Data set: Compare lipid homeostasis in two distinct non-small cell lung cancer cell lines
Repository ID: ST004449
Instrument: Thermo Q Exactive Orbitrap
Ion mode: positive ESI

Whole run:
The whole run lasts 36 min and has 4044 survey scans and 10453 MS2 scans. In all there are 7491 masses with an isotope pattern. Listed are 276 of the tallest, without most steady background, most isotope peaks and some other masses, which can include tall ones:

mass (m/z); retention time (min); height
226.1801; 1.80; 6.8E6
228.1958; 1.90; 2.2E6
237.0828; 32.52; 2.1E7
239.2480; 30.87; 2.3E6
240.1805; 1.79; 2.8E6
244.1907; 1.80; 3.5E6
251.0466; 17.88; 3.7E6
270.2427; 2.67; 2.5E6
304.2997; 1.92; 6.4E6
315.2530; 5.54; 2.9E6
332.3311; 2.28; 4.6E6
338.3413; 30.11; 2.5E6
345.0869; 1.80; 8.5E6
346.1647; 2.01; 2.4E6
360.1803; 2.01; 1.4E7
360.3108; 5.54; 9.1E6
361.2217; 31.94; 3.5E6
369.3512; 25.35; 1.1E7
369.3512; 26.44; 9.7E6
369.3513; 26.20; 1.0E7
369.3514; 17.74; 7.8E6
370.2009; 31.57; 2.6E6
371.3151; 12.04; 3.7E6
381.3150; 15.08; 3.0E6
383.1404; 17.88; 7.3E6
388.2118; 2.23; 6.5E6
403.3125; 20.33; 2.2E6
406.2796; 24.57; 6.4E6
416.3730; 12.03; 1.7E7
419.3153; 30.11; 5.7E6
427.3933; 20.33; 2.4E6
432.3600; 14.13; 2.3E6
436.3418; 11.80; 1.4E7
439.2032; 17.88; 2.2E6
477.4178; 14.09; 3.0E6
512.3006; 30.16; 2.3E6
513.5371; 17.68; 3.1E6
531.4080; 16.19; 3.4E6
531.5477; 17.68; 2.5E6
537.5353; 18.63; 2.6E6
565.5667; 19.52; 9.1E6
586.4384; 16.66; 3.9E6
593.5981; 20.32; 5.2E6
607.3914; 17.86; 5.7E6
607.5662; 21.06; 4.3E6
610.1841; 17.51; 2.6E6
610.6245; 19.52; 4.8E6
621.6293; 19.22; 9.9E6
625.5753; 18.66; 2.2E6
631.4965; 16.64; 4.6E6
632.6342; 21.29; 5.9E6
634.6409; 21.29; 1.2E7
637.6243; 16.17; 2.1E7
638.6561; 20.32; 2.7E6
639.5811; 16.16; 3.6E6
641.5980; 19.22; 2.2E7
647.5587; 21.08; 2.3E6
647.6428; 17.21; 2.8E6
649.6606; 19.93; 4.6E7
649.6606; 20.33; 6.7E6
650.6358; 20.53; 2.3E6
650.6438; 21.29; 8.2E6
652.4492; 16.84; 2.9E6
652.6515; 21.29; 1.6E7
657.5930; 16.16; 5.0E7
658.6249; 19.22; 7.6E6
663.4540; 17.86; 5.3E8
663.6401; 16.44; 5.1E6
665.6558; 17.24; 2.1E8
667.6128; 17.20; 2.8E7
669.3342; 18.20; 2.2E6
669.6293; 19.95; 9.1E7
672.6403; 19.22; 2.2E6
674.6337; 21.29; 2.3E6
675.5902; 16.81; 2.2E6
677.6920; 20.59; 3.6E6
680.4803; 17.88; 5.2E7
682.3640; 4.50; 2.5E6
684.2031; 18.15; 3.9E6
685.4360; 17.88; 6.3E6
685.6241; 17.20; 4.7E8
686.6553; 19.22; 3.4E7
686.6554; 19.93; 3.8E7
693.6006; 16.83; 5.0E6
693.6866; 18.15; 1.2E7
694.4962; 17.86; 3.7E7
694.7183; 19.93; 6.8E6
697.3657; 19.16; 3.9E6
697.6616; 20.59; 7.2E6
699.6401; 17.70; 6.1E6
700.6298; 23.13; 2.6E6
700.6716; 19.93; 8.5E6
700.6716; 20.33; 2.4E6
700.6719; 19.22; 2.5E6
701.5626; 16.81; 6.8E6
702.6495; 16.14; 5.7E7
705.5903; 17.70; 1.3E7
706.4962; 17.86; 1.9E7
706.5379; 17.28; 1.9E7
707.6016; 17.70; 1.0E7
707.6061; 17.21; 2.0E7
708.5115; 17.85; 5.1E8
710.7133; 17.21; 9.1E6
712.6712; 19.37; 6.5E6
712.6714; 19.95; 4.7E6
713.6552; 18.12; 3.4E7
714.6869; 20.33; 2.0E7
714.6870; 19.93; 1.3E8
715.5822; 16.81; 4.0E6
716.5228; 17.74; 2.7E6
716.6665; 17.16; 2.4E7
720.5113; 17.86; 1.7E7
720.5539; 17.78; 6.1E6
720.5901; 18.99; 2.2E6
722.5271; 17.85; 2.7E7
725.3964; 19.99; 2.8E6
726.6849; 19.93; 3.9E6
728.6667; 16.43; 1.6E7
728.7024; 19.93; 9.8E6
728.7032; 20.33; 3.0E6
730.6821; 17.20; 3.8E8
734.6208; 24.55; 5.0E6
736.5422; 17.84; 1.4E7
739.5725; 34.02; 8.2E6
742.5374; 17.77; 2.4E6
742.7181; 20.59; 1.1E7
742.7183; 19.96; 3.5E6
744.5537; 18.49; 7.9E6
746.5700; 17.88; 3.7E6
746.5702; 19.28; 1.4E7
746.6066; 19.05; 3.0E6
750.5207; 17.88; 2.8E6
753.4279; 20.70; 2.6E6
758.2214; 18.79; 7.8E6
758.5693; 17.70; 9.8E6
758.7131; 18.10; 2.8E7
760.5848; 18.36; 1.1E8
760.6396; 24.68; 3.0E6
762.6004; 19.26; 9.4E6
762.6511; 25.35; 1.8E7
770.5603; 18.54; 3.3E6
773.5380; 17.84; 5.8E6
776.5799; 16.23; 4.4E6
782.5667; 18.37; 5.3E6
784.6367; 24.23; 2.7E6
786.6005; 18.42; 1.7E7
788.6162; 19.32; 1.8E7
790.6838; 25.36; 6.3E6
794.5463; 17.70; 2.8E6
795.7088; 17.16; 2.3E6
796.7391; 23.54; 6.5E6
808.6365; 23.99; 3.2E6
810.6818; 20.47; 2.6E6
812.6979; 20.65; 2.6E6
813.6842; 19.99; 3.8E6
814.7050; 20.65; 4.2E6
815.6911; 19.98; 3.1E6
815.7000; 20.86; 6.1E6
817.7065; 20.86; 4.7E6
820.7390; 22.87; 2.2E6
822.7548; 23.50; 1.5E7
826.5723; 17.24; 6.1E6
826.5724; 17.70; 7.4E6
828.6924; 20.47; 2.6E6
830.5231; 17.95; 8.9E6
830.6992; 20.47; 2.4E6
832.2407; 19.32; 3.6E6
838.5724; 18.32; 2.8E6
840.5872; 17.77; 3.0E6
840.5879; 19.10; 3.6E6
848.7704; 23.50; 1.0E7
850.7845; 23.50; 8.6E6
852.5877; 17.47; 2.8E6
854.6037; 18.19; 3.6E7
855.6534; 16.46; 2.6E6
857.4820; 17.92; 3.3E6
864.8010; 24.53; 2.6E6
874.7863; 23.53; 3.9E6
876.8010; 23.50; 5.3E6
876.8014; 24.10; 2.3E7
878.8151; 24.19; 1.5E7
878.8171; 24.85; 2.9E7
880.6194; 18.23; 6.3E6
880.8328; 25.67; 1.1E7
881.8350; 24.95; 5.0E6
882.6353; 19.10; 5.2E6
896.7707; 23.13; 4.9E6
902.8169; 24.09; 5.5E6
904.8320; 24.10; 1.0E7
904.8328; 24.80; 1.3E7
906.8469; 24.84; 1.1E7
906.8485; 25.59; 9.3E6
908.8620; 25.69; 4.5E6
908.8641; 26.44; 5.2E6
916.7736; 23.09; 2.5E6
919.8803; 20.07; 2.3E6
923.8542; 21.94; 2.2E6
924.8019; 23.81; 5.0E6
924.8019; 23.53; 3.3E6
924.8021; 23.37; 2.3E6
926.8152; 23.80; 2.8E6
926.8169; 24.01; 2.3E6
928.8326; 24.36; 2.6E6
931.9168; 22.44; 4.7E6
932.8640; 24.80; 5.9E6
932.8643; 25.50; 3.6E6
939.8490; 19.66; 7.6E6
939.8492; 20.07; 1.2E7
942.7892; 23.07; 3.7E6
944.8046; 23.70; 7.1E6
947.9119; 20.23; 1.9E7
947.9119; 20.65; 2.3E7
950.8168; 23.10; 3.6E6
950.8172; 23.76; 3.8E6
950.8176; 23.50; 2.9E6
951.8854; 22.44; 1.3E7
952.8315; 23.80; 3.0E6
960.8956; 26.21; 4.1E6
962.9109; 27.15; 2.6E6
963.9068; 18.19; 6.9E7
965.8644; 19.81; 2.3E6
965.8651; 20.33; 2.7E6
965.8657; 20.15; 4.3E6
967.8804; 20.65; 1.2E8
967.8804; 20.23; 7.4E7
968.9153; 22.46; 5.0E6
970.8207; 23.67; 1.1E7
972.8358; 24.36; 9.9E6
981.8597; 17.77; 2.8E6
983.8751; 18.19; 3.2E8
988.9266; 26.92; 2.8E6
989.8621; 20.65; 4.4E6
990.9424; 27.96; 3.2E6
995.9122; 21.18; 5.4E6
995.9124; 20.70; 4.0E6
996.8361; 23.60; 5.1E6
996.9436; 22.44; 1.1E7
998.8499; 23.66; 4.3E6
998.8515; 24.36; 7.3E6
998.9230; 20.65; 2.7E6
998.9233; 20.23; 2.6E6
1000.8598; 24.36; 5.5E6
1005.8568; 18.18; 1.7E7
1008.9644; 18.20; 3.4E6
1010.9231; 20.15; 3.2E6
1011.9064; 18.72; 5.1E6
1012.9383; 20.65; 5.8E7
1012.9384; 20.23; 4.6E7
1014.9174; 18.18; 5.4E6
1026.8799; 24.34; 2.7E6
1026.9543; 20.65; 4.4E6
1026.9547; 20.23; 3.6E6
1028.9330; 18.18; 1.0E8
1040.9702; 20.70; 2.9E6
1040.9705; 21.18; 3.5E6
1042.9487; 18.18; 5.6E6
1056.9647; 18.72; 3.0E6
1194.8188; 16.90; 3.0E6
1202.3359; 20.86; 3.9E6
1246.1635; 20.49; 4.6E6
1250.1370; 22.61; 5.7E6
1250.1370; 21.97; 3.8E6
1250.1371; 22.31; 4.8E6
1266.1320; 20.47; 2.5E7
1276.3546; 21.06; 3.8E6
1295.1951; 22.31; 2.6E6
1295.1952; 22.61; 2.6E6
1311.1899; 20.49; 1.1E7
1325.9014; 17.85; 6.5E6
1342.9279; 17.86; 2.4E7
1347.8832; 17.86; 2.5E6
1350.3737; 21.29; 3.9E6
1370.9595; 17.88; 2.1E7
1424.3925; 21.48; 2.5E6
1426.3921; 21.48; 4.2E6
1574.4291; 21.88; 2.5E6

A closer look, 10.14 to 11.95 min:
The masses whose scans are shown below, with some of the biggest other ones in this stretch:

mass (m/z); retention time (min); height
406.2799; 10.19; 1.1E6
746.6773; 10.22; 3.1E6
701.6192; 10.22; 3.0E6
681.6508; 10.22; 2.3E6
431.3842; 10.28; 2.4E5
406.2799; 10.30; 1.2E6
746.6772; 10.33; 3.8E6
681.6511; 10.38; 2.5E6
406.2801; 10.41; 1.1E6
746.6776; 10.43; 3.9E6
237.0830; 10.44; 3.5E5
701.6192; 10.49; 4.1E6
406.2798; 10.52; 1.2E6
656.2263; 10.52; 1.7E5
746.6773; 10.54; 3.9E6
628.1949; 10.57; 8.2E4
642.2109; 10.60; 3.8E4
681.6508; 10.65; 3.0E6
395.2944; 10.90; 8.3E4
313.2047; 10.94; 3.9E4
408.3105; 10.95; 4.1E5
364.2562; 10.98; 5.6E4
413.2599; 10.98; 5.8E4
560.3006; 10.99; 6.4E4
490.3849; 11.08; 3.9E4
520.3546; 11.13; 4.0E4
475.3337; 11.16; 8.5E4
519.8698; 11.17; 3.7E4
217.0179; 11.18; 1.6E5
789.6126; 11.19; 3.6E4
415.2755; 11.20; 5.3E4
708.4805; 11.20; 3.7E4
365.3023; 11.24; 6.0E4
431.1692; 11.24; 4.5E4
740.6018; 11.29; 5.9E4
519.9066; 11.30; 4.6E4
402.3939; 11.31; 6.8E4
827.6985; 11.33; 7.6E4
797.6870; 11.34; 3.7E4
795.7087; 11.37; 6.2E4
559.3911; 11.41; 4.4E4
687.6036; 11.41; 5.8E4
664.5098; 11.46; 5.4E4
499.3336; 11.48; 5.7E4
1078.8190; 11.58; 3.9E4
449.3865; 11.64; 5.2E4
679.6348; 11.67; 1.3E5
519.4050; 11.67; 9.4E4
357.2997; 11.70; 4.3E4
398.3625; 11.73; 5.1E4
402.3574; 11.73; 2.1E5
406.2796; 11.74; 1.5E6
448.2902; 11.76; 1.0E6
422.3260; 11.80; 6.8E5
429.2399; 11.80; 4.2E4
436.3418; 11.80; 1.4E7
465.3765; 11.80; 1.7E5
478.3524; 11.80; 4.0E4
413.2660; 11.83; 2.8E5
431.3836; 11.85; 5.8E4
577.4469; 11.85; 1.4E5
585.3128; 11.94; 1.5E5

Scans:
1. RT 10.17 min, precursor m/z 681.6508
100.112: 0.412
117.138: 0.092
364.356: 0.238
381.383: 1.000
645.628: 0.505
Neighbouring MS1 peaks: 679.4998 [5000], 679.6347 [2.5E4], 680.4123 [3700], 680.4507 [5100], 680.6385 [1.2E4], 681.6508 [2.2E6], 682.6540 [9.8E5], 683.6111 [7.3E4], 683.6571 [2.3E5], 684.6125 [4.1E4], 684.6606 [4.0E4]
Tentatively CCCCCCC(O)CCCCCCCCCCC(=O)NCCCCCCNC(=O)CCCCCCCCCCC(O)CCCCCC or a related isomer (C42H84N2O4, [M+H]+). Likely class: Fatty Acyls.
Peak formulas, by exact mass: 100.112 C6H14N+; 117.138 C6H17N2+; 364.356 C24H46NO+; 381.383 C24H49N2O+; 645.628 C42H81N2O2+

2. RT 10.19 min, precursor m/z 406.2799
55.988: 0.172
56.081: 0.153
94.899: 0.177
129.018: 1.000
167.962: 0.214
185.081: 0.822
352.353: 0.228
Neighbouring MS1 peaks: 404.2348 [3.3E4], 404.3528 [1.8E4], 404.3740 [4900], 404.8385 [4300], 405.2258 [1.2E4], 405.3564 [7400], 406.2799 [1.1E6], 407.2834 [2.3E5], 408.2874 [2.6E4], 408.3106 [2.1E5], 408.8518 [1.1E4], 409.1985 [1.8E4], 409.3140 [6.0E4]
C20H40NO7+; most likely C20H36O7 as [M+NH4]+. No structure assigned. Likely class: Carboxylic acids and derivatives. A better scan would help confirm this.
Ranked candidates for C20H36O7 [M+NH4]+: CCCCCCOC(=O)C(O)(CC(=O)OCCCC)CC(=O)OCCCC (25%); CCCCCCOC(=O)CC(O)(CC(=O)OCCCC)C(=O)OCCCC (in silico) (13%); tributyl 2-ethoxypropane-1,2,3-tricarboxylate, CCCCOC(=O)CC(CC(=O)OCCCC)(OCC)C(=O)OCCCC (3%); none of these (59%)
Peak formulas, by exact mass: 129.018 C5H5O4+; 185.081 C9H13O4+

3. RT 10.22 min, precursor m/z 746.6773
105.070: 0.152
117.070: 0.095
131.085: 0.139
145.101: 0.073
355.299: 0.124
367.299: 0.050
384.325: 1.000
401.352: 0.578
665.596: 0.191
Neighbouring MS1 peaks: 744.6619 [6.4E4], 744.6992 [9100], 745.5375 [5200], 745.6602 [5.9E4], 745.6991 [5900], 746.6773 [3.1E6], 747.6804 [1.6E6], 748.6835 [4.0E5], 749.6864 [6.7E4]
By mass alone: 145.101 C11H13+, 131.085 C10H11+, 117.070 C9H9+, 105.070 C8H9+. Ranked ion formulas (unconfirmed): C46H88N3O4+, score 0.19.

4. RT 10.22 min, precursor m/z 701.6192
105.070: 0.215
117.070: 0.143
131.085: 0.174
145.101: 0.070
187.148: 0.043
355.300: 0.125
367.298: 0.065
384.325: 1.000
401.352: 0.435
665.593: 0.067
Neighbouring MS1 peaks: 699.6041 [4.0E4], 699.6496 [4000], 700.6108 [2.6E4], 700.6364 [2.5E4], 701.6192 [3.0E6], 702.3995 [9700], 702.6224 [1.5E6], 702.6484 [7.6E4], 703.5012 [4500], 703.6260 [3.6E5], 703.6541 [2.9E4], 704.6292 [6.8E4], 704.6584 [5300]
Tentatively CCCCCCC(O)CCCCCCCCCCC(=O)NCc1cccc(CNC(=O)CCCCCCCCCCC(O)CCCCCC)c1 or a related isomer (C44H80N2O4, [M+H]+).
Peak formulas, by exact mass: 105.070 C8H9+; 117.070 C9H9+; 131.085 C10H11+; 145.101 C11H13+; 187.148 C14H19+; 355.300 C25H39O+; 367.298 C26H39O+; 384.325 C26H42NO+; 401.352 C26H45N2O+

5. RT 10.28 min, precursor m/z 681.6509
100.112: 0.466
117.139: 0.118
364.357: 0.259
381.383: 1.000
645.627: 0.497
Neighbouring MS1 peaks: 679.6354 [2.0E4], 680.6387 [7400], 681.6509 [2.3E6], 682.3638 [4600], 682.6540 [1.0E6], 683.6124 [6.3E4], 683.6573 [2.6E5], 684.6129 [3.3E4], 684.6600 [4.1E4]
Tentatively CCCCCCC(O)CCCCCCCCCCC(=O)NCCCCCCNC(=O)CCCCCCCCCCC(O)CCCCCC or a related isomer (C42H84N2O4, [M+H]+).
Peak formulas, by exact mass: 100.112 C6H14N+; 117.139 C6H17N2+; 364.357 C24H46NO+; 381.383 C24H49N2O+; 645.627 C42H81N2O2+

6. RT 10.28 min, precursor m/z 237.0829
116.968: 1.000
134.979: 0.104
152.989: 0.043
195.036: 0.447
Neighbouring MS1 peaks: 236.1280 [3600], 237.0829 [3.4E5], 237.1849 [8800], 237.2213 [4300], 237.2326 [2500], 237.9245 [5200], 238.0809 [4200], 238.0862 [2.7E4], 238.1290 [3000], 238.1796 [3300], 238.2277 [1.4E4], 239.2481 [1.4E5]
Likely inorganic or metal-containing ion.

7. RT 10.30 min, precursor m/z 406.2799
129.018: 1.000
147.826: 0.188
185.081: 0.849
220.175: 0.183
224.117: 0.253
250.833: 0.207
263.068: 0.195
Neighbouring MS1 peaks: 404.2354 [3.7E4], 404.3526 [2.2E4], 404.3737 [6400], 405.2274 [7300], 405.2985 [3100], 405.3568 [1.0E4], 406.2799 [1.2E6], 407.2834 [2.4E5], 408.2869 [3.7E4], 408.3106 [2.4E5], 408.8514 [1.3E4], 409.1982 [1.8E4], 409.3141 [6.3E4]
C20H40NO7+; most likely C20H36O7 as [M+NH4]+. No structure assigned. Likely class: Carboxylic acids and derivatives. A better scan would help confirm this.
Ranked candidates for C20H36O7 [M+NH4]+: CCCCCCOC(=O)C(O)(CC(=O)OCCCC)CC(=O)OCCCC (25%); CCCCCCOC(=O)CC(O)(CC(=O)OCCCC)C(=O)OCCCC (in silico) (13%); tributyl 2-ethoxypropane-1,2,3-tricarboxylate, CCCCOC(=O)CC(CC(=O)OCCCC)(OCC)C(=O)OCCCC (3%); none of these (59%)
Peak formulas, by exact mass: 129.018 C5H5O4+; 185.081 C9H13O4+

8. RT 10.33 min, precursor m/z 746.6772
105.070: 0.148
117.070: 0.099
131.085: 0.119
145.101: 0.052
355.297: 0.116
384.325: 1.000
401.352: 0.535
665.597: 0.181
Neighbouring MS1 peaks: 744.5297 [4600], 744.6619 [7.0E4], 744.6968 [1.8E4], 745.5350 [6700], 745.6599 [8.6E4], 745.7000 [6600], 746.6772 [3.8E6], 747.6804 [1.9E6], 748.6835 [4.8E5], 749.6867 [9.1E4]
By mass alone: 145.101 C11H13+, 131.085 C10H11+, 117.070 C9H9+, 105.070 C8H9+.

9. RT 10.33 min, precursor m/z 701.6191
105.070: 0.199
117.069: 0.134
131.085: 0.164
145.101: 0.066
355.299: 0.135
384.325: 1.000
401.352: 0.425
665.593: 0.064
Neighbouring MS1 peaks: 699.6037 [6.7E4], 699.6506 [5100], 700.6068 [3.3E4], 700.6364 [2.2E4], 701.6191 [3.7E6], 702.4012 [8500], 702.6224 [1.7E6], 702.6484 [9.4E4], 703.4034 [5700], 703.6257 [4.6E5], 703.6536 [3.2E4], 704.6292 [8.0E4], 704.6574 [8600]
Tentatively CCCCCCC(O)CCCCCCCCCCC(=O)NCc1cccc(CNC(=O)CCCCCCCCCCC(O)CCCCCC)c1 or a related isomer (C44H80N2O4, [M+H]+).
Peak formulas, by exact mass: 105.070 C8H9+; 117.069 C9H9+; 131.085 C10H11+; 145.101 C11H13+; 355.299 C25H39O+; 384.325 C26H42NO+; 401.352 C26H45N2O+

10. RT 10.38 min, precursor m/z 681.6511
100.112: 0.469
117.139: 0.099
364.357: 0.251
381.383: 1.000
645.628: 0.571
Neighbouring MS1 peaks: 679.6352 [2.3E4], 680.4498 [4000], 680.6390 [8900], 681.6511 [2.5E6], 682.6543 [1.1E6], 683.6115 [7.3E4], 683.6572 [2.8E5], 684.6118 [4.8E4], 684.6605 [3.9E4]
Tentatively CCCCCCC(O)CCCCCCCCCCC(=O)NCCCCCCNC(=O)CCCCCCCCCCC(O)CCCCCC or a related isomer (C42H84N2O4, [M+H]+). Likely class: Fatty Acyls.
Peak formulas, by exact mass: 100.112 C6H14N+; 117.139 C6H17N2+; 364.357 C24H46NO+; 381.383 C24H49N2O+; 645.628 C42H81N2O2+

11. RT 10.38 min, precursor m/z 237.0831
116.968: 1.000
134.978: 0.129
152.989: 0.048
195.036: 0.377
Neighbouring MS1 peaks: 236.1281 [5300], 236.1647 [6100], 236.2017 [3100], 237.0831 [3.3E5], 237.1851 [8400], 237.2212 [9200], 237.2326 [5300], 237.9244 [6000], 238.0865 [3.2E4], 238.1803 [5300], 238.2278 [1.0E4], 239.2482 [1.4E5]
Likely inorganic or metal-containing ion.

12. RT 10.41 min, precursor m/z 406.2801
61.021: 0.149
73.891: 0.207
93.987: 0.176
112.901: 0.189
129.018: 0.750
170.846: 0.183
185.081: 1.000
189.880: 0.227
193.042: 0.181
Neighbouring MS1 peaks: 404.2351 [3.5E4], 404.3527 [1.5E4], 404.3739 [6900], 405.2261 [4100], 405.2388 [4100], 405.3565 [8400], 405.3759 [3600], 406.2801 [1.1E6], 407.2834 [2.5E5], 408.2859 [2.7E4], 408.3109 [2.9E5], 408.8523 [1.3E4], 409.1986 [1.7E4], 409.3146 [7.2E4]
C20H40NO7+; most likely C20H36O7 as [M+NH4]+. No structure assigned. Likely class: Carboxylic acids and derivatives. A better scan would help confirm this.
Ranked candidates for C20H36O7 [M+NH4]+: CCCCCCOC(=O)C(O)(CC(=O)OCCCC)CC(=O)OCCCC (25%); CCCCCCOC(=O)CC(O)(CC(=O)OCCCC)C(=O)OCCCC (in silico) (13%); tributyl 2-ethoxypropane-1,2,3-tricarboxylate, CCCCOC(=O)CC(CC(=O)OCCCC)(OCC)C(=O)OCCCC (3%); none of these (59%)
Peak formulas, by exact mass: 129.018 C5H5O4+; 185.081 C9H13O4+

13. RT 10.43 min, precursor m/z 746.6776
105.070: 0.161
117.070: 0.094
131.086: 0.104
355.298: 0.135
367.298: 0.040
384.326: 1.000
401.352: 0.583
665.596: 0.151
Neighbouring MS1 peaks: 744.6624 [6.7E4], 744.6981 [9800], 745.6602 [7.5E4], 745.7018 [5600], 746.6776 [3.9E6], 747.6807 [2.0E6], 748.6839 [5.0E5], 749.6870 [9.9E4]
By mass alone: 131.086 C10H11+, 117.070 C9H9+, 105.070 C8H9+.

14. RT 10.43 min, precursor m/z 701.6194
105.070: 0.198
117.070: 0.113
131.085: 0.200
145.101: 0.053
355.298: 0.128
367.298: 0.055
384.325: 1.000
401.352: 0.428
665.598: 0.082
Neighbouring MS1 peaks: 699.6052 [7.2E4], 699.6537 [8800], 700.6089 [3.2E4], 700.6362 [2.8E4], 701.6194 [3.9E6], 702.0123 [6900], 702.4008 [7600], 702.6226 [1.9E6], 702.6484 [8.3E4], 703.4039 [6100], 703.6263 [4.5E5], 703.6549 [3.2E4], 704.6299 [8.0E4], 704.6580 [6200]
Tentatively CCCCCCC(O)CCCCCCCCCCC(=O)NCc1cccc(CNC(=O)CCCCCCCCCCC(O)CCCCCC)c1 or a related isomer (C44H80N2O4, [M+H]+). Likely class: Fatty Acyls.
Peak formulas, by exact mass: 105.070 C8H9+; 117.070 C9H9+; 131.085 C10H11+; 145.101 C11H13+; 355.298 C25H39O+; 367.298 C26H39O+; 384.325 C26H42NO+; 401.352 C26H45N2O+; 665.598 C44H77N2O2+

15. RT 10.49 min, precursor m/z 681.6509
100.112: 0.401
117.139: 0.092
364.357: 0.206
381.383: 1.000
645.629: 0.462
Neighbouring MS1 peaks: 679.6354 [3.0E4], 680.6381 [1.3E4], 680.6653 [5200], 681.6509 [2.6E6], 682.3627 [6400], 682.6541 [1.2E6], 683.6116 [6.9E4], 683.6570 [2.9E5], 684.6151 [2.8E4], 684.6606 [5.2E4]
Tentatively CCCCCCC(O)CCCCCCCCCCC(=O)NCCCCCCNC(=O)CCCCCCCCCCC(O)CCCCCC or a related isomer (C42H84N2O4, [M+H]+). Likely class: Fatty Acyls.
Peak formulas, by exact mass: 100.112 C6H14N+; 117.139 C6H17N2+; 364.357 C24H46NO+; 381.383 C24H49N2O+; 645.629 C42H81N2O2+

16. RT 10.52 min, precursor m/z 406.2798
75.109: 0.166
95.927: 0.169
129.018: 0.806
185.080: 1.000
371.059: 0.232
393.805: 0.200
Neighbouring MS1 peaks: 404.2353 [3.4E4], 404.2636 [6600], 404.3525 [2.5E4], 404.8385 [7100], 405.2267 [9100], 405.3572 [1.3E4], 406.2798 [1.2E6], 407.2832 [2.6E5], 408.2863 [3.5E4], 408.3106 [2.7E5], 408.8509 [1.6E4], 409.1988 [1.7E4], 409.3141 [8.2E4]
C20H40NO7+; most likely C20H36O7 as [M+NH4]+. No structure assigned. Likely class: Carboxylic acids and derivatives. A better scan would help confirm this.
Ranked candidates for C20H36O7 [M+NH4]+: CCCCCCOC(=O)C(O)(CC(=O)OCCCC)CC(=O)OCCCC (25%); CCCCCCOC(=O)CC(O)(CC(=O)OCCCC)C(=O)OCCCC (in silico) (13%); tributyl 2-ethoxypropane-1,2,3-tricarboxylate, CCCCOC(=O)CC(CC(=O)OCCCC)(OCC)C(=O)OCCCC (3%); none of these (59%)
Peak formulas, by exact mass: 129.018 C5H5O4+; 185.080 C9H13O4+

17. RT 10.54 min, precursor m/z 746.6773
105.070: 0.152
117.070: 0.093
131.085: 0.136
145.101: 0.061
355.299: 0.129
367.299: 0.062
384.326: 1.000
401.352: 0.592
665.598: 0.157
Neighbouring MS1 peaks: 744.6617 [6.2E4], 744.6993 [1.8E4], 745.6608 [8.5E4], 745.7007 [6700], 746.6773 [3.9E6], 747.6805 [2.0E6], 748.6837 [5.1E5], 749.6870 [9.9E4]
By mass alone: 145.101 C11H13+, 131.085 C10H11+, 117.070 C9H9+, 105.070 C8H9+.

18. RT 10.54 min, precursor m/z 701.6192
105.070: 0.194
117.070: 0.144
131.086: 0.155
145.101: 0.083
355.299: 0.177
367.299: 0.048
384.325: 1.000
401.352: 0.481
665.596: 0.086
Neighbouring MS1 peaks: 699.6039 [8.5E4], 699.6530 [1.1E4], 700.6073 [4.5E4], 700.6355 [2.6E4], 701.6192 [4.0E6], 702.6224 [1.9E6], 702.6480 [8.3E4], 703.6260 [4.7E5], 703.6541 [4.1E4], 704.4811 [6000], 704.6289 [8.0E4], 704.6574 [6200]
Tentatively CCCCCCC(O)CCCCCCCCCCC(=O)NCc1cccc(CNC(=O)CCCCCCCCCCC(O)CCCCCC)c1 or a related isomer (C44H80N2O4, [M+H]+). Likely class: Fatty Acyls.
Peak formulas, by exact mass: 105.070 C8H9+; 117.070 C9H9+; 131.086 C10H11+; 145.101 C11H13+; 355.299 C25H39O+; 367.299 C26H39O+; 384.325 C26H42NO+; 401.352 C26H45N2O+; 665.596 C44H77N2O2+

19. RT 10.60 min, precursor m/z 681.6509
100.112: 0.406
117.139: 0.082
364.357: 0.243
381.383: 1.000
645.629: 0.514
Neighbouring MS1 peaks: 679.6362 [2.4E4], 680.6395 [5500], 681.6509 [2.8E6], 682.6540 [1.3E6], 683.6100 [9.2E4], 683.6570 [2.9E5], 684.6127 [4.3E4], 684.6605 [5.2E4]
Tentatively CCCCCCC(O)CCCCCCCCCCC(=O)NCCCCCCNC(=O)CCCCCCCCCCC(O)CCCCCC or a related isomer (C42H84N2O4, [M+H]+).
Peak formulas, by exact mass: 100.112 C6H14N+; 117.139 C6H17N2+; 364.357 C24H46NO+; 381.383 C24H49N2O+; 645.629 C42H81N2O2+

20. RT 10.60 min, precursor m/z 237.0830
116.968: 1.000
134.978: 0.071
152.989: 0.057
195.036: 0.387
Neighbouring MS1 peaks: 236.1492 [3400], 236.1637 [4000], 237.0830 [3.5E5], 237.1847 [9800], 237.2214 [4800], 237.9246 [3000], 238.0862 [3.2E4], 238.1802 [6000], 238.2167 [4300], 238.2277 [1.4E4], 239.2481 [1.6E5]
Likely inorganic or metal-containing ion.

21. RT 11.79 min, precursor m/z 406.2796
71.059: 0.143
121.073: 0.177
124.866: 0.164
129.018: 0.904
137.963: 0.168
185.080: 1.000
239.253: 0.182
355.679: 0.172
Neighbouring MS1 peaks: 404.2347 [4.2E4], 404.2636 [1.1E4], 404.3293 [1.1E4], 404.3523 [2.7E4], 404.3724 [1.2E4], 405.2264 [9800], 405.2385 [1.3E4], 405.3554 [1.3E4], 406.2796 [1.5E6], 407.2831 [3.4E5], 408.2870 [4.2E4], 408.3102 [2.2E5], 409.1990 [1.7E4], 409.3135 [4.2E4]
Best ion formula, uncertain: C20H40NO7+. A better scan would help confirm this.
Ranked candidates for C20H36O7 [M+NH4]+: CCCCCCCCCCCCOC(=O)CC(O)(CC(=O)OCC)C(=O)O (15%); 2-hydroxy-2-(2-oxo-2-tetradecoxyethyl)butanedioic acid, CCCCCCCCCCCCCCOC(=O)CC(O)(CC(=O)O)C(=O)O (4%); CCCCCCCCCOC(=O)CC(O)(CC(=O)OCCCCC)C(=O)O (3%); CCCCCCOC(=O)C(O)(CC(=O)OCCCC)CC(=O)OCCCC (3%); CCCCCCCCCCOC(=O)CC(O)(CC(=O)OCCCC)C(=O)O (3%); none of these (72%)
Peak formulas, by exact mass: 129.018 C5H5O4+; 185.080 C9H13O4+

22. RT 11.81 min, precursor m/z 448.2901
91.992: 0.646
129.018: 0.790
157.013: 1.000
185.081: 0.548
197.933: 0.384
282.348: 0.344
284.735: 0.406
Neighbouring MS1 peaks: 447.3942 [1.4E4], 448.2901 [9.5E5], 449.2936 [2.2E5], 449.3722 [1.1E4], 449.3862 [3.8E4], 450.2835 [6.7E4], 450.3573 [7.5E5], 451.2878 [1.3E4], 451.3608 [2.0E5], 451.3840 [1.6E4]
Best ion formula, uncertain: C22H42NO8+. A better scan would help confirm this.
Ranked candidates for C22H38O8 [M+NH4]+: 2-(2-acetyloxy-2-oxoethyl)-2-tetradecoxybutanedioic acid, CCCCCCCCCCCCCCOC(CC(=O)O)(CC(=O)OC(C)=O)C(=O)O (9%); 2-(2-hexadecanoyloxy-2-oxoethyl)-2-hydroxybutanedioic acid, CCCCCCCCCCCCCCCC(=O)OC(=O)CC(O)(CC(=O)O)C(=O)O (5%); 2-hexadecanoyloxypropane-1,2,3-tricarboxylic acid, CCCCCCCCCCCCCCCC(=O)OC(CC(=O)O)(CC(=O)O)C(=O)O (3%); none of these (83%)
Peak formulas, by exact mass: 129.018 C5H5O4+; 157.013 C6H5O5+; 185.081 C9H13O4+

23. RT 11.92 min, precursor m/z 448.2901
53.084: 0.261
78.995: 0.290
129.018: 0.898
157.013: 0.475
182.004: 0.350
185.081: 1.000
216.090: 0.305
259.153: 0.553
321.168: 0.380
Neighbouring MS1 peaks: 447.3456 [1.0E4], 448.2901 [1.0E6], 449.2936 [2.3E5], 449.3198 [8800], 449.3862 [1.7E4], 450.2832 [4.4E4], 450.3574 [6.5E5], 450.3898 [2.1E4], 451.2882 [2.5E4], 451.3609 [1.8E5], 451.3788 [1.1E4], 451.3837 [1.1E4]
Best ion formula, uncertain: C22H42NO8+.
Peak formulas, by exact mass: 129.018 C5H5O4+; 157.013 C6H5O5+; 185.081 C9H13O4+; 259.153 C13H23O5+

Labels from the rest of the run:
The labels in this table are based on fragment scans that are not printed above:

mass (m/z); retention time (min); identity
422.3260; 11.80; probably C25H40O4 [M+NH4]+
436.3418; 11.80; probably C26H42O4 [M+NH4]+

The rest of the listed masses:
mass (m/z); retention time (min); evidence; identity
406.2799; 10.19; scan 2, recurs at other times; probably C20H36O7 [M+NH4]+ (perhaps background, or a peak's tail)
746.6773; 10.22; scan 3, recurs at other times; not assigned (perhaps background, or a peak's tail)
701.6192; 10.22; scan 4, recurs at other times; tentatively CCCCCCC(O)CCCCCCCCCCC(=O)NCc1cccc(CNC(=O)CCCCCCCCCCC(O)CCCCCC)c1 or an isomer, C44H80N2O4 [M+H]+, usually a lab contaminant (perhaps background, or a peak's tail)
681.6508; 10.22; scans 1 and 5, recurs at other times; tentatively CCCCCCC(O)CCCCCCCCCCC(=O)NCCCCCCNC(=O)CCCCCCCCCCC(O)CCCCCC or an isomer, C42H84N2O4 [M+H]+, usually a lab contaminant (perhaps background, or a peak's tail)
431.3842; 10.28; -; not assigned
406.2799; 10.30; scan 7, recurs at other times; probably C20H36O7 [M+NH4]+ (perhaps background, or a peak's tail)
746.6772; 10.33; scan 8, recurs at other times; not assigned (perhaps background, or a peak's tail)
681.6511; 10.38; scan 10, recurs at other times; tentatively CCCCCCC(O)CCCCCCCCCCC(=O)NCCCCCCNC(=O)CCCCCCCCCCC(O)CCCCCC or an isomer, C42H84N2O4 [M+H]+, usually a lab contaminant (perhaps background, or a peak's tail)
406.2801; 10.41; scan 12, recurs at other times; probably C20H36O7 [M+NH4]+ (perhaps background, or a peak's tail)
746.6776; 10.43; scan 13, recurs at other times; not assigned (perhaps background, or a peak's tail)
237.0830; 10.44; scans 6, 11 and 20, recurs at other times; probably an inorganic or metal-containing ion (perhaps background, or a peak's tail)
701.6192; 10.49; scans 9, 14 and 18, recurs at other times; tentatively CCCCCCC(O)CCCCCCCCCCC(=O)NCc1cccc(CNC(=O)CCCCCCCCCCC(O)CCCCCC)c1 or an isomer, C44H80N2O4 [M+H]+, usually a lab contaminant (perhaps background, or a peak's tail)
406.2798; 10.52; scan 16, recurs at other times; probably C20H36O7 [M+NH4]+ (perhaps background, or a peak's tail)
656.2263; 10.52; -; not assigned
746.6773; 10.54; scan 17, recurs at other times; not assigned (perhaps background, or a peak's tail)
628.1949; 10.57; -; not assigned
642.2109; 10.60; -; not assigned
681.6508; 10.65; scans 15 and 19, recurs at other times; tentatively CCCCCCC(O)CCCCCCCCCCC(=O)NCCCCCCNC(=O)CCCCCCCCCCC(O)CCCCCC or an isomer, C42H84N2O4 [M+H]+, usually a lab contaminant (perhaps background, or a peak's tail)
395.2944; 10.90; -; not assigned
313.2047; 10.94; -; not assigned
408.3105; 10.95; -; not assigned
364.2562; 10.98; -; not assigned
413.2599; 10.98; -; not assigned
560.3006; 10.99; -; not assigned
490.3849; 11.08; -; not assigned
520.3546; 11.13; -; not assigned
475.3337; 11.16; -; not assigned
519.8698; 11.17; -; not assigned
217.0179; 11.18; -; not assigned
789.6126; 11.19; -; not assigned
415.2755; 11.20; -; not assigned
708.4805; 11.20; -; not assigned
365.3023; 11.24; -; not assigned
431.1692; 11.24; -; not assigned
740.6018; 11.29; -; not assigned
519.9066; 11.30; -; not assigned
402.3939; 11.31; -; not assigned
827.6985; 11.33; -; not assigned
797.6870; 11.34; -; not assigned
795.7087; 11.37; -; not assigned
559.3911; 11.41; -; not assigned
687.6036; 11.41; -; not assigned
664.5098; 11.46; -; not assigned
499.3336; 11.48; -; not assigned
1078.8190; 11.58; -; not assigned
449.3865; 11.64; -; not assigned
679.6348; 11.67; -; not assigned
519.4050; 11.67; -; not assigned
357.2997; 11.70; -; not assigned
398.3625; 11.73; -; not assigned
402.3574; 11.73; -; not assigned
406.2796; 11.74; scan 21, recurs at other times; tentatively C20H40NO7+ (perhaps background, or a peak's tail)
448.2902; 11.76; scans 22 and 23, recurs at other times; tentatively C22H42NO8+ (perhaps background, or a peak's tail)
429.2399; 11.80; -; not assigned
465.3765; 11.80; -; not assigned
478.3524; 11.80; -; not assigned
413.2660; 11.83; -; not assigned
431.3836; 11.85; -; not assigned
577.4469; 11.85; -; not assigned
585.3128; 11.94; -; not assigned